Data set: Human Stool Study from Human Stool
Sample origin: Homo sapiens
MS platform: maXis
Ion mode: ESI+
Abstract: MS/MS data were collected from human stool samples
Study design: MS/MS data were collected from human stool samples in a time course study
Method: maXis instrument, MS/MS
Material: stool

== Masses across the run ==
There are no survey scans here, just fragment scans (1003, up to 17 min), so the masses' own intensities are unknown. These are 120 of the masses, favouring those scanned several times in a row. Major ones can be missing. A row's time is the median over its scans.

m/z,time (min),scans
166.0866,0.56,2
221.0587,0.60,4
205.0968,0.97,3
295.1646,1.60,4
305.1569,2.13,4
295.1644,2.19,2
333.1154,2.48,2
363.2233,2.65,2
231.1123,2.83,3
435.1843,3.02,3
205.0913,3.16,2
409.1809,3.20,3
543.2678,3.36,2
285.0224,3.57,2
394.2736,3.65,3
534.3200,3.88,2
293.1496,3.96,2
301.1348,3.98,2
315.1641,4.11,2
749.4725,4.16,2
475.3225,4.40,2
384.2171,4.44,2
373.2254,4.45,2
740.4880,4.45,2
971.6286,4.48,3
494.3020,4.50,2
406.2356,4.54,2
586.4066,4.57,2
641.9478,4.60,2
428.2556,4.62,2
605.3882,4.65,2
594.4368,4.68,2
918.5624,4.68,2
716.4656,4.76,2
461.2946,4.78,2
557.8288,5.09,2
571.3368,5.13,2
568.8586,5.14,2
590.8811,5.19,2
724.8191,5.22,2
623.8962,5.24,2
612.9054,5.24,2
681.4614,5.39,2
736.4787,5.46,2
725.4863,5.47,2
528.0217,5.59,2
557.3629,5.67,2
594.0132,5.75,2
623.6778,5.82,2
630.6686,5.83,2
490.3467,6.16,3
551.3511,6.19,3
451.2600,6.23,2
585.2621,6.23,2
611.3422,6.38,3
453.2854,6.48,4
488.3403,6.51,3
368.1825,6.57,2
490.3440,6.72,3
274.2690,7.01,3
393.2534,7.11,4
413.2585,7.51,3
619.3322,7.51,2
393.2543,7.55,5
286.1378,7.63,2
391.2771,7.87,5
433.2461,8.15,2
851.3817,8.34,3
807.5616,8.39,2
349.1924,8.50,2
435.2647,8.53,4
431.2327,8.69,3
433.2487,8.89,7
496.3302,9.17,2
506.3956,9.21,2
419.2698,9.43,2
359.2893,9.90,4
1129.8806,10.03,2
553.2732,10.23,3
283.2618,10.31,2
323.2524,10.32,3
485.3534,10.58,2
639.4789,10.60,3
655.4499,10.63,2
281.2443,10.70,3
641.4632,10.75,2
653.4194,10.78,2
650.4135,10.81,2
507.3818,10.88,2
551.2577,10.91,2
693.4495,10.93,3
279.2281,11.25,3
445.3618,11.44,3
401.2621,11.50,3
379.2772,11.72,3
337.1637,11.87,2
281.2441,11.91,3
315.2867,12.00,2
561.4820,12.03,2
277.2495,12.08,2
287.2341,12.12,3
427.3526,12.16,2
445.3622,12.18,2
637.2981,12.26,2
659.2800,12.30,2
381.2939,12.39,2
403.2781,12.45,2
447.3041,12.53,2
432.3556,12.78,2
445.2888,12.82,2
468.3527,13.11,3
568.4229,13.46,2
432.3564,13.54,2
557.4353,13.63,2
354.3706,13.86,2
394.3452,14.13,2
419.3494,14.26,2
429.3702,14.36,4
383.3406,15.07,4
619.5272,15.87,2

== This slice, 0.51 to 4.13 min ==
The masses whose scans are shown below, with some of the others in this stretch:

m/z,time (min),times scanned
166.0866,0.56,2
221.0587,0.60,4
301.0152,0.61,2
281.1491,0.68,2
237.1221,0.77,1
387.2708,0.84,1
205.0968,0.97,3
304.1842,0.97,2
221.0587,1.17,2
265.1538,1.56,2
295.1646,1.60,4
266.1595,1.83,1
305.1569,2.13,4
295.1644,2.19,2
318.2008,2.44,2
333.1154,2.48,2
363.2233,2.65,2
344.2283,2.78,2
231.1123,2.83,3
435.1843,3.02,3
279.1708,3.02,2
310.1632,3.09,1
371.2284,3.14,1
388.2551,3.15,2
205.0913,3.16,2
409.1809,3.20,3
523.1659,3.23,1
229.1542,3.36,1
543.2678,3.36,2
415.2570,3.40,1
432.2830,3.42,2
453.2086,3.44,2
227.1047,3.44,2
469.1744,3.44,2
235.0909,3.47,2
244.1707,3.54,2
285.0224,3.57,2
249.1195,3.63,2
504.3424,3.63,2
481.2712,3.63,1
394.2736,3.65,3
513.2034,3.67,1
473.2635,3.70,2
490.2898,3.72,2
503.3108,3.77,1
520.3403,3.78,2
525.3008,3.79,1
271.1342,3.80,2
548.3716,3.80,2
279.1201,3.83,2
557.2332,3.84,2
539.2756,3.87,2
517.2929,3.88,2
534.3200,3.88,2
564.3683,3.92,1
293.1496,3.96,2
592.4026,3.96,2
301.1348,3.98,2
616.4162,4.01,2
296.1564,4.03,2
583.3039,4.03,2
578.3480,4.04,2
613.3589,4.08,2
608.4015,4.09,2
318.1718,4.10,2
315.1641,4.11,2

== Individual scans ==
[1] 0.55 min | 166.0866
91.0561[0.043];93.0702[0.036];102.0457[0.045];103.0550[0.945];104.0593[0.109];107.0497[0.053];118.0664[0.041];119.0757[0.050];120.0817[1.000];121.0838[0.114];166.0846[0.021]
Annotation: [M+H]+ of C9H11NO2. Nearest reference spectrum Phenylalanine, NC(Cc1ccccc1)C(=O)O; the fit is partial, so an isomer is as likely. (Organic acids and derivatives > Carboxylic acids and derivatives).
Assigned peaks:
  91.0561 = C7H7+
  93.0702 = C7H9+
  103.0550 = C8H7+
  107.0497 = C7H7O+
  118.0664 = C8H8N+
  120.0817 = C8H10N+
  166.0846 = precursor

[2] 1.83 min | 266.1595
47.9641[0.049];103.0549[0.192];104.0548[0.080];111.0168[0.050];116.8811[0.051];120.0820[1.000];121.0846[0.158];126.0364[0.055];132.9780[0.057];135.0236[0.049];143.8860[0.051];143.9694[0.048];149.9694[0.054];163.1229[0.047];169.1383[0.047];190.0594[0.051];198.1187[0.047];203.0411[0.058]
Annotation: Formula candidates: C11H24NO6+, score 0.32.

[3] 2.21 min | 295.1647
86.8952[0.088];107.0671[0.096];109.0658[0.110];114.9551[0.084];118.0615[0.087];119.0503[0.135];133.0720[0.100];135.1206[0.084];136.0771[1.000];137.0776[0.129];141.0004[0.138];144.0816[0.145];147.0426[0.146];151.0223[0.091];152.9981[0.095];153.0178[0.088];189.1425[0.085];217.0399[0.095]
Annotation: Tentative composition C15H23N2O4+.
Assigned peaks:
  109.0658 = C7H9O+
  119.0503 = C8H7O+
  136.0771 = C8H10NO+
  144.0816 = C10H10N+
  147.0426 = C9H7O2+
  153.0178 = C7H5O4+

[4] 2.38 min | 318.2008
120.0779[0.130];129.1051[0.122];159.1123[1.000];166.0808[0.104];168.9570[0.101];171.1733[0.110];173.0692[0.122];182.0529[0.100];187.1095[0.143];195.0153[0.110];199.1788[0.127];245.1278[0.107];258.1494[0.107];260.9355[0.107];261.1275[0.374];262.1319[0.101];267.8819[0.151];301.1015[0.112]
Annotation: Tentative composition C14H28N3O5+. This scan alone may not settle the call.
Possible structures for C14H27N3O5 [M+H]+ (probability):
  Ser-Val-Leu, CC(C)CC(NC(=O)C(NC(=O)C(N)CO)C(C)C)C(=O)O, p=0.12
  Ser-Val-Ile, CCC(C)C(NC(=O)C(NC(=O)C(N)CO)C(C)C)C(=O)O, p=0.10
  CC(C)CC(NC(=O)C(NC(=O)C(O)CN)C(C)C)C(=O)O, p=0.03
  none of these, p=0.75
Assigned peaks:
  120.0779 = C3H10N3O2+
  159.1123 = C7H15N2O2+
  166.0808 = C4H12N3O4+
  171.1733 = C11H23O+
  173.0692 = C10H9N2O+
  187.1095 = C8H15N2O3+
  199.1788 = C11H23N2O+

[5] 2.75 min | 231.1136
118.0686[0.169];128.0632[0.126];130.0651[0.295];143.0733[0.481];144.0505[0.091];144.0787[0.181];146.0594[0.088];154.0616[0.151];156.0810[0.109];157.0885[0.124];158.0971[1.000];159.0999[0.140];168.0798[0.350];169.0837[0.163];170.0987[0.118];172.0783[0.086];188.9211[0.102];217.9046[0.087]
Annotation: Likely Tetrahydroharman-3-carboxylic acid, CC1NC(C(=O)O)Cc2c1[nH]c1ccccc21 (C13H14N2O2, [M+H]+). Class: Harmala alkaloids.
Possible structures for C13H14N2O2 [M+H]+ (probability):
  Tetrahydroharman-3-carboxylic acid, CC1NC(C(=O)O)Cc2c1[nH]c1ccccc21, p=0.81
  none of these, p=0.19
Assigned peaks:
  130.0651 = C9H8N+ indolylmethyl (quinolinium)
  146.0594 = C9H8NO+
  156.0810 = C11H10N+
  158.0971 = C11H12N+
  168.0798 = C12H10N+

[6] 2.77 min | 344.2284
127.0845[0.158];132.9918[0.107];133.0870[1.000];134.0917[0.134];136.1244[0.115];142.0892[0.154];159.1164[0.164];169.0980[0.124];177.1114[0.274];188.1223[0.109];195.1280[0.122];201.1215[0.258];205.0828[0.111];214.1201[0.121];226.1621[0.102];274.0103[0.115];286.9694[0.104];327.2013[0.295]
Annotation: Tentative composition C14H34NO8+. This scan alone may not settle the call.

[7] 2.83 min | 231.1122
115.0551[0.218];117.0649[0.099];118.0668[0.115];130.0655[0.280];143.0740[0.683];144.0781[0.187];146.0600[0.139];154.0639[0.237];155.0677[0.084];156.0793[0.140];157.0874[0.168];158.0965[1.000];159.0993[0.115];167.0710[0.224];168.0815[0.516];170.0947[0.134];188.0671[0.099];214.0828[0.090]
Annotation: Level 3: C13H14N2O2 | [M+H]+ | Tetrahydroharman-3-carboxylic acid or isomer | C1(C)NC(C(=O)O)Cc2c1[nH]c1ccccc21. Belongs to Alkaloids and derivatives / Harmala alkaloids.
Assigned peaks:
  117.0649 = C4H9N2O2+
  118.0668 = C8H8N+
  130.0655 = C9H8N+
  146.0600 = C9H8NO+
  154.0639 = C11H8N+
  156.0793 = C11H10N+
  158.0965 = C11H12N+
  168.0815 = C12H10N+
  170.0947 = C12H12N+

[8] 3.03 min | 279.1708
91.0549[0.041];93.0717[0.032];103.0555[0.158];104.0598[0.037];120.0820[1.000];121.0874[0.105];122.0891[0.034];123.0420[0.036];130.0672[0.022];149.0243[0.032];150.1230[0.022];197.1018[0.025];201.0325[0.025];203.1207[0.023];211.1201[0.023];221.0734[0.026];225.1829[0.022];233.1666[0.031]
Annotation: [M+H]+ of C15H22N2O3; a weak lead is 2-[[(2S)-2-amino-3-phenylpropanoyl]amino]hexanoic acid, CCCCC(NC(=O)C(N)Cc1ccccc1)C(=O)O or something close to it. Class: Carboxylic acids and derivatives.
Assigned peaks:
  91.0549 = C7H7+
  103.0555 = C8H7+
  120.0820 = C8H10N+

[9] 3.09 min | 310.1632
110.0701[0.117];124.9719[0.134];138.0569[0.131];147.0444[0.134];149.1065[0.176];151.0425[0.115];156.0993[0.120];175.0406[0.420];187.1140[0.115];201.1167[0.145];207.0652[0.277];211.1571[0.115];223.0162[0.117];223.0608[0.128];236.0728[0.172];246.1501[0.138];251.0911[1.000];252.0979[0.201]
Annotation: Tentatively Sinapine, COc1cc(C=CC(=O)OCC[N+](C)(C)C)cc(OC)c1O (C16H24NO5, [M]+). Class: Cinnamic acids and derivatives.
Possible structures for C16H24NO5 [M]+ (probability):
  Sinapine, COc1cc(C=CC(=O)OCC[N+](C)(C)C)cc(OC)c1O, p=0.58
  COc1cc(C=CC(=O)OCC[N+](C)(C)C)c(OC)cc1O, p=0.26
  none of these, p=0.16
Assigned peaks:
  138.0569 = C7H8NO2+
  147.0444 = C9H7O2+
  187.1140 = C13H15O+
  207.0652 = C11H11O4+
  223.0608 = C11H11O5+
  246.1501 = C15H20NO2+
  251.0911 = C13H15O5+

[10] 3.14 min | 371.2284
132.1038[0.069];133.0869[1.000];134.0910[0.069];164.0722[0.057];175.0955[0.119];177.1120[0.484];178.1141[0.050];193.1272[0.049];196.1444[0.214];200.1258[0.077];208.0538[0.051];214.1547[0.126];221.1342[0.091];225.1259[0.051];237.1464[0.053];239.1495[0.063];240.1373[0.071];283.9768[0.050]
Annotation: Likely Octaethylene glycol, OCCOCCOCCOCCOCCOCCOCCOCCO (C16H34O9, [M+H]+). Class: Organooxygen compounds. This scan alone may not settle the call.
Possible structures for C16H34O9 [M+H]+ (probability):
  Octaethylene glycol, OCCOCCOCCOCCOCCOCCOCCOCCO, p=0.76
  none of these, p=0.24
Assigned peaks:
  133.0869 = C6H13O3+
  175.0955 = C8H15O4+
  177.1120 = C8H17O4+
  237.1464 = C14H21O3+
  239.1495 = C10H23O6+

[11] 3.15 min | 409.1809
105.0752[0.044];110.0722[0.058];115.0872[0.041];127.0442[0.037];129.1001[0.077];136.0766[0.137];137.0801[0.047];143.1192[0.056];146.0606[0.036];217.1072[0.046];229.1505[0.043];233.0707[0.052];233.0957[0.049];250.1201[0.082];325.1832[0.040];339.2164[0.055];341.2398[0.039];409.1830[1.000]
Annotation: Fragments with one fitting formula: 115.0872 C5H11N2O+.

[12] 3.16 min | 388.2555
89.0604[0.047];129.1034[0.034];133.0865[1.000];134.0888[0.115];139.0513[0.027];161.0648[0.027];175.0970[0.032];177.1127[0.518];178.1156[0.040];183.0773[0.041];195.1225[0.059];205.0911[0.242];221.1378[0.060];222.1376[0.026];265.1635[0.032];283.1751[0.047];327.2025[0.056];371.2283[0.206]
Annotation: Appears at about the same time as scan 10, and together they fit one molecule, C16H34O9, as [M+H]+ there and [M+NH4]+ here. The ion is then C16H38NO9+.
Assigned peaks:
  89.0604 = C4H9O2+
  133.0865 = C6H13O3+
  177.1127 = C8H17O4+
  195.1225 = C8H19O5+
  283.1751 = C12H27O7+
  327.2025 = C14H31O8+
  371.2283 = C16H35O9+

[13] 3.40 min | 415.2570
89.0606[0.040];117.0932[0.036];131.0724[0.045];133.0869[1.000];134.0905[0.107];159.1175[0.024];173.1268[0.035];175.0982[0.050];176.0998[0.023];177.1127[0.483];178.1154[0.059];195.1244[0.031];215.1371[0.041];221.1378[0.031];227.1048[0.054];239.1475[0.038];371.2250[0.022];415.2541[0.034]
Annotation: [M+H]+ of C18H38O10. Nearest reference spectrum Nonaethylene glycol, OCCOCCOCCOCCOCCOCCOCCOCCOCCO; the fit is partial, so an isomer is as likely. Compound class: Organic oxygen compounds / Organooxygen compounds.
Assigned peaks:
  89.0606 = C4H9O2+
  133.0869 = C6H13O3+
  175.0982 = C8H15O4+
  177.1127 = C8H17O4+
  195.1244 = C8H19O5+
  221.1378 = C10H21O5+
  227.1048 = C15H15O2+
  239.1475 = C10H23O6+
  371.2250 = C16H35O9+
  415.2541 = precursor

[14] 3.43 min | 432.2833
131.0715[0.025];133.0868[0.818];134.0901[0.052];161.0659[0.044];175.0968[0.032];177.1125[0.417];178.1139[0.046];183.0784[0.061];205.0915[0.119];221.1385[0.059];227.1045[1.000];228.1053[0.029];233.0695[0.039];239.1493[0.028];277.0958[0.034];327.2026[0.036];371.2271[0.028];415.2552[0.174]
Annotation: Appears at about the same time as scan 13, and together they fit one molecule, C18H38O10, as [M+H]+ there and [M+NH4]+ here. Tentatively Nonaethylene glycol, OCCOCCOCCOCCOCCOCCOCCOCCOCCO (C18H38O10, [M+NH4]+). Class: Organooxygen compounds.
Possible structures for C18H38O10 [M+NH4]+ (probability):
  Nonaethylene glycol, OCCOCCOCCOCCOCCOCCOCCOCCOCCO, p=0.68
  none of these, p=0.32
Assigned peaks:
  133.0868 = C6H13O3+
  177.1125 = C8H17O4+
  183.0784 = C13H11O+
  221.1385 = C10H21O5+
  227.1045 = C15H15O2+
  415.2552 = C18H39O10+

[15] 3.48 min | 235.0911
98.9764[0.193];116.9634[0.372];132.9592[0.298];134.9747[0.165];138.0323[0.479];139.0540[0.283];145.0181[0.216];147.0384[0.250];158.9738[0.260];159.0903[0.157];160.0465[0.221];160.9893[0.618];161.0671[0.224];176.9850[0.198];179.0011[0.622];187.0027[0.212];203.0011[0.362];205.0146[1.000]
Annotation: Probably not a sample metabolite as such: iron adduct ion, FeC11H19N2+.

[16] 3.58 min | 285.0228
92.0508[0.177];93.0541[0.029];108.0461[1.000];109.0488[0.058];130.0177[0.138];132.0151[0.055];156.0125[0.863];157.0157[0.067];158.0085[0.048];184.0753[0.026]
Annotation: Likely Sulfachloropyridazine, Nc1ccc(S(=O)(=O)Nc2ccc(Cl)nn2)cc1 (C10H9ClN4O2S, [M+H]+). Class: Benzene and substituted derivatives.
Possible structures for C10H9ClN4O2S [M+H]+ (probability):
  Sulfachloropyridazine, Nc1ccc(S(=O)(=O)Nc2ccc(Cl)nn2)cc1, p=0.84
  Sulfaclozine, Nc1ccc(S(=O)(=O)Nc2cncc(Cl)n2)cc1, p=0.06
  none of these, p=0.10
Assigned peaks:
  92.0508 = C6H6N+
  130.0177 = C4H5ClN3+
  156.0125 = C6H6NO2S+

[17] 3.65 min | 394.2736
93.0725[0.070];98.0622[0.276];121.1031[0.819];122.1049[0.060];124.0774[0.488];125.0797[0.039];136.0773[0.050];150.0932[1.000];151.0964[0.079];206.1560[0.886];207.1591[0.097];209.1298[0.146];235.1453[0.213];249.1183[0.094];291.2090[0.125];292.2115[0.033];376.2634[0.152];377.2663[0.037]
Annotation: Tentative composition C21H36N3O4+.
Assigned peaks:
  121.1031 = C9H13+
  124.0774 = C7H10NO+
  136.0773 = C8H10NO+
  150.0932 = C9H12NO+
  206.1560 = C13H20NO+
  209.1298 = C11H17N2O2+
  235.1453 = C13H19N2O2+
  291.2090 = C17H27N2O2+
  376.2634 = C21H34N3O3+

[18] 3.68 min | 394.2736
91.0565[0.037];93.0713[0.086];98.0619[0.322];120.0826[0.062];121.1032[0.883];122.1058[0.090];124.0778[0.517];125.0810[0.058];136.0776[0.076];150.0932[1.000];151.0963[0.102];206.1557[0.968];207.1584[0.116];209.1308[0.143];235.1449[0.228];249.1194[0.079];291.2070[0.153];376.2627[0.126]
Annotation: Tentative composition C21H36N3O4+. This scan alone may not settle the call.
Assigned peaks:
  93.0713 = C7H9+
  98.0619 = C5H8NO+
  120.0826 = C8H10N+
  136.0776 = C8H10NO+
  150.0932 = C9H12NO+
  206.1557 = C13H20NO+
  235.1449 = C13H19N2O2+
  291.2070 = C17H27N2O2+
  376.2627 = C21H34N3O3+

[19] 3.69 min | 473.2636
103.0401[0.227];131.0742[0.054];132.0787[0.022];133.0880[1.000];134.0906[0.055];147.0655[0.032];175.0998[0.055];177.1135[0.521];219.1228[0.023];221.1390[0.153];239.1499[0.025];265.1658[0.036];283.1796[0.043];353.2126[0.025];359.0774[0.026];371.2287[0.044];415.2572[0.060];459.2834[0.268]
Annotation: Tentative composition C20H41O12+. This scan alone may not settle the call. Much of the strong signal is not assigned to this ion.

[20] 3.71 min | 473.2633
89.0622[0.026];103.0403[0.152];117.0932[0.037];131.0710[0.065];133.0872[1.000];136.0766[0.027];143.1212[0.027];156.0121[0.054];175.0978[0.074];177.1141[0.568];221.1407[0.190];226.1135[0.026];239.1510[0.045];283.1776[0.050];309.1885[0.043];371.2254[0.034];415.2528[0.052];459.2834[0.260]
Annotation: Tentative composition C20H41O12+. This scan alone may not settle the call.
Assigned peaks:
  103.0403 = C4H7O3+
  131.0710 = C6H11O3+
  133.0872 = C6H13O3+
  175.0978 = C8H15O4+
  177.1141 = C8H17O4+
  221.1407 = C10H21O5+
  239.1510 = C10H23O6+
  283.1776 = C12H27O7+
  309.1885 = C14H29O7+
  415.2528 = C18H39O10+

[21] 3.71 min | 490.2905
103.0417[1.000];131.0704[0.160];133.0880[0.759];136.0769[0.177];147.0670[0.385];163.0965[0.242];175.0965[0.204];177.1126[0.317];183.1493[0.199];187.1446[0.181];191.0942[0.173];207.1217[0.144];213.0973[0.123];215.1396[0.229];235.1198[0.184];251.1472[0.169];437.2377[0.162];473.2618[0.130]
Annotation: Tentative composition C20H44NO12+. Another ion of the same compound would help confirm this.
Assigned peaks:
  131.0704 = C6H11O3+
  147.0670 = C6H11O4+
  163.0965 = C7H15O4+
  175.0965 = C8H15O4+
  177.1126 = C8H17O4+
  207.1217 = C9H19O5+
  213.0973 = C7H17O7+
  251.1472 = C11H23O6+
  437.2377 = C20H37O10+
  473.2618 = C20H41O12+

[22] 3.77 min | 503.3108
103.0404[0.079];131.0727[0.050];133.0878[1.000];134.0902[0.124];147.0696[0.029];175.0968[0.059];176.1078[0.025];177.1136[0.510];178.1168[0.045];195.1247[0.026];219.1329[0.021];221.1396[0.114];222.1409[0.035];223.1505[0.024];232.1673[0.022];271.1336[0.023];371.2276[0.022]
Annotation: Tentatively undecaethylene glycol, OCCOCCOCCOCCOCCOCCOCCOCCOCCOCCOCCO (C22H46O12, [M+H]+). Class: Organooxygen compounds.
Possible structures for C22H46O12 [M+H]+ (probability):
  undecaethylene glycol, OCCOCCOCCOCCOCCOCCOCCOCCOCCOCCOCCO, p=0.60
  none of these, p=0.40
Assigned peaks:
  103.0404 = C4H7O3+
  133.0878 = C6H13O3+
  175.0968 = C8H15O4+
  177.1136 = C8H17O4+
  221.1396 = C10H21O5+

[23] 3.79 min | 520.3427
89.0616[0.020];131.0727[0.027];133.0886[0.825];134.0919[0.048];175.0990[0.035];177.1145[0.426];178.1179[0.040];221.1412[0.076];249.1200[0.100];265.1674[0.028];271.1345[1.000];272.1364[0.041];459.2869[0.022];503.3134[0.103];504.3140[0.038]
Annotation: Appears at about the same time as scan 22, and together they fit one molecule, C22H46O12, as [M+H]+ there and [M+NH4]+ here. From this scan alone: Formula candidates: C26H50NO9+, score 0.09. Mass differences fit NH3 to 503.3134.

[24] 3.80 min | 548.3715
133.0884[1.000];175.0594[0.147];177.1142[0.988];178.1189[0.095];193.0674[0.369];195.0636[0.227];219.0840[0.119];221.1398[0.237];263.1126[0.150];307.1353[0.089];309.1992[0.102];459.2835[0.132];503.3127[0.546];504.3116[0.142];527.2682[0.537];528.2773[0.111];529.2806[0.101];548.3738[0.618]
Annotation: Formula candidates: C28H55NO7P+, score 0.28. Mass differences fit C2H7N to 503.3127.

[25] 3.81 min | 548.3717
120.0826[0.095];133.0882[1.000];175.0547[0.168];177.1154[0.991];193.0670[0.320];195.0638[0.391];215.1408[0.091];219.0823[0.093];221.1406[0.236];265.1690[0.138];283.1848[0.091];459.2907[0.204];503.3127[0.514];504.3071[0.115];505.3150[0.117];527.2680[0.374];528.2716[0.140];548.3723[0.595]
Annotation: Formula candidates: C35H50NO4+, score 0.28; C28H55NO7P+, score 0.23. Mass differences fit C2H7N to 503.3127.

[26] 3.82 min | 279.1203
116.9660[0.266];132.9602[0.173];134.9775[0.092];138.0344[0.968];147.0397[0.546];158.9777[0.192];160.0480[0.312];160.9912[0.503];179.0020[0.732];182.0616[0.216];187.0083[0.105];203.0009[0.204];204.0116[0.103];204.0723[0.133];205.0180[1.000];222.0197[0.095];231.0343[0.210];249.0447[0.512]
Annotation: Tentative composition C15H19O5+. May be an in-source fragment. Much of the strong signal is not assigned to this ion.

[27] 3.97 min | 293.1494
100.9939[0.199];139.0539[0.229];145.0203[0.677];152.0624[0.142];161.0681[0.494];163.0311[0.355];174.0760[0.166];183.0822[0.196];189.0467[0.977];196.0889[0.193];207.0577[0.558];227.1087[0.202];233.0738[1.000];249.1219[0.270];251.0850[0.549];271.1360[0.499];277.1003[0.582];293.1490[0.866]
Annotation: Probably not a sample metabolite as such: calcium adduct ion, CaC15H25O3+.

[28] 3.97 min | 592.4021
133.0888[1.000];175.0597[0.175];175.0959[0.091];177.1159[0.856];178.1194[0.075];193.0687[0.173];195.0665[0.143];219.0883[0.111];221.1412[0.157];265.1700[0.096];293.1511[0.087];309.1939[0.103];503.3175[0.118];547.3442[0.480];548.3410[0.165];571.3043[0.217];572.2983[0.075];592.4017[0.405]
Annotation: Formula candidates: C30H58NO10+, score 0.19. Mass differences fit C2H7N to 547.3442.

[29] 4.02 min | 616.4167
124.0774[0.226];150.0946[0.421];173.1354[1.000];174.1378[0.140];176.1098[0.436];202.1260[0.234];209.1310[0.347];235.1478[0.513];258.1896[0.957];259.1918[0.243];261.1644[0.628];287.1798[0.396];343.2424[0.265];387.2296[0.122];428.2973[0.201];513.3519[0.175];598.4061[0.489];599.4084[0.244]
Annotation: Mass differences fit H2O to 598.4061. Fragments with one fitting formula: 124.0774 C7H10NO+.

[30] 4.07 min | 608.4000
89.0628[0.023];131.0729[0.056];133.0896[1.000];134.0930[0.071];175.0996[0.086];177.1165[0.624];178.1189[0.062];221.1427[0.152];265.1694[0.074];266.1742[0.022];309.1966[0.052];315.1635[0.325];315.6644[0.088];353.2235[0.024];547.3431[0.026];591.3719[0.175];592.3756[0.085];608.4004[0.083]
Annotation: Mass differences fit NH3 to 591.3719.

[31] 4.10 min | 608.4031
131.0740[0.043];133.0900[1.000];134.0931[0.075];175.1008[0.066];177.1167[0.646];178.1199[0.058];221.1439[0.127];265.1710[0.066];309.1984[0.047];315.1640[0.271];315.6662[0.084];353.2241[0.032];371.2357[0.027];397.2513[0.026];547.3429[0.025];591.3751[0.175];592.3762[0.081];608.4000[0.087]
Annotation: Formula candidates: C36H54N3O5+, score 0.12. Mass differences fit NH3 to 591.3751.

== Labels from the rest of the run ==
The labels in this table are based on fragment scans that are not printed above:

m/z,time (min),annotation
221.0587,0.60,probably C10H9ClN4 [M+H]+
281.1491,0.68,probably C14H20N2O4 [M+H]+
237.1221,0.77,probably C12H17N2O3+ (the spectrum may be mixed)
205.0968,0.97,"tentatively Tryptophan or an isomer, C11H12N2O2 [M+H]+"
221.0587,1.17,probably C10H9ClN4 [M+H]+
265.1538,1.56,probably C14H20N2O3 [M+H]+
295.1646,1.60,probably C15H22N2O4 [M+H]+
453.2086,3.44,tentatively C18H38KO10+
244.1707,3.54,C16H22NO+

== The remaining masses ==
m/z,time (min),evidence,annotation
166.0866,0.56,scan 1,"tentatively Phenylalanine or an isomer, C9H11NO2 [M+H]+"
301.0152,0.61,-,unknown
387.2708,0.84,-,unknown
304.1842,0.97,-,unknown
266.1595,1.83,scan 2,unknown
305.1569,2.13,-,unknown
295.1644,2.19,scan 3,tentatively C15H23N2O4+
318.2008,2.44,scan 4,tentatively C14H28N3O5+
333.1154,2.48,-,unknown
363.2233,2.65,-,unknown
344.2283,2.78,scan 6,tentatively C14H34NO8+
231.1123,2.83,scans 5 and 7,"likely Tetrahydroharman-3-carboxylic acid, C13H14N2O2 [M+H]+"
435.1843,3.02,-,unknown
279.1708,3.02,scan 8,"tentatively 2-[[(2S)-2-amino-3-phenylpropanoyl]amino]hexanoic acid or an isomer, C15H22N2O3 [M+H]+"
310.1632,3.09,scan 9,"tentatively Sinapine, C16H24NO5 [M]+"
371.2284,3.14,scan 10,"likely Octaethylene glycol, C16H34O9 [M+H]+, usually a lab contaminant"
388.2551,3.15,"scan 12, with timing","probably [M+NH4]+ of the molecule that gives 371.2284 (likely Octaethylene glycol), usually a lab contaminant"
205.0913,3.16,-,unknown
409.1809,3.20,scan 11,unknown
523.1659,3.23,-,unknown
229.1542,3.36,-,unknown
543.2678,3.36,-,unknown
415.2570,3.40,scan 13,"tentatively Nonaethylene glycol or an isomer, C18H38O10 [M+H]+, usually a lab contaminant"
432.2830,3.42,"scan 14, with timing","probably [M+NH4]+ of the molecule that gives 415.2570 (tentatively Nonaethylene glycol or an isomer), usually a lab contaminant"
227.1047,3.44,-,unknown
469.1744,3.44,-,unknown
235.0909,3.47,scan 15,"probably an iron adduct ion, in a PEG-type series, so probably a contaminant"
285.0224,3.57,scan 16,"likely Sulfachloropyridazine, C10H9ClN4O2S [M+H]+, often an added standard"
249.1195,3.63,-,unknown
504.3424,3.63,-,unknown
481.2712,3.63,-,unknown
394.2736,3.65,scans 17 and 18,tentatively C21H36N3O4+
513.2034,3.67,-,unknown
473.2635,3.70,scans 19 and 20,tentatively C20H41O12+ (the spectrum may be mixed)
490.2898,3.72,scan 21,tentatively C20H44NO12+
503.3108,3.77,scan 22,"tentatively undecaethylene glycol, C22H46O12 [M+H]+, usually a lab contaminant"
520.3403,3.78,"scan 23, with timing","probably [M+NH4]+ of the molecule that gives 503.3108 (tentatively undecaethylene glycol), usually a lab contaminant"
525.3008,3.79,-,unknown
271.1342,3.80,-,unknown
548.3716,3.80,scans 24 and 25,unknown
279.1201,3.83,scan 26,"tentatively C15H19O5+ (the spectrum may be mixed), in a PEG-type series, so probably a contaminant"
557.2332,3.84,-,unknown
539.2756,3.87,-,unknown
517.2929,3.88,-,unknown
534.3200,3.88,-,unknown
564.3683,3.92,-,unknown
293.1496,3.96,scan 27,probably a calcium adduct ion
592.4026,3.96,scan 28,unknown
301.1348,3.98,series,"likely an ethoxylated polymer, one of a series 44.026 Da apart in neutral mass"
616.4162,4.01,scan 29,unknown
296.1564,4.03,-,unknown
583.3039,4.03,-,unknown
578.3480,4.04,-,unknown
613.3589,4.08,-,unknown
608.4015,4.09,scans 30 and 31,unknown
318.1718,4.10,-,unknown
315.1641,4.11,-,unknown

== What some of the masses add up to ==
- At 3.14 min, 2 masses probably come from one molecule, likely Octaethylene glycol (C16H34O9), usually a lab contaminant: 371.2284 [M+H]+ and 388.2551 [M+NH4]+.
- At 3.40 min, 2 masses probably come from one molecule, tentatively Nonaethylene glycol or an isomer (C18H38O10), usually a lab contaminant: 415.2570 [M+H]+ and 432.2830 [M+NH4]+.
- At 3.77 min, 2 masses probably come from one molecule, tentatively undecaethylene glycol (C22H46O12), usually a lab contaminant: 503.3108 [M+H]+ and 520.3403 [M+NH4]+.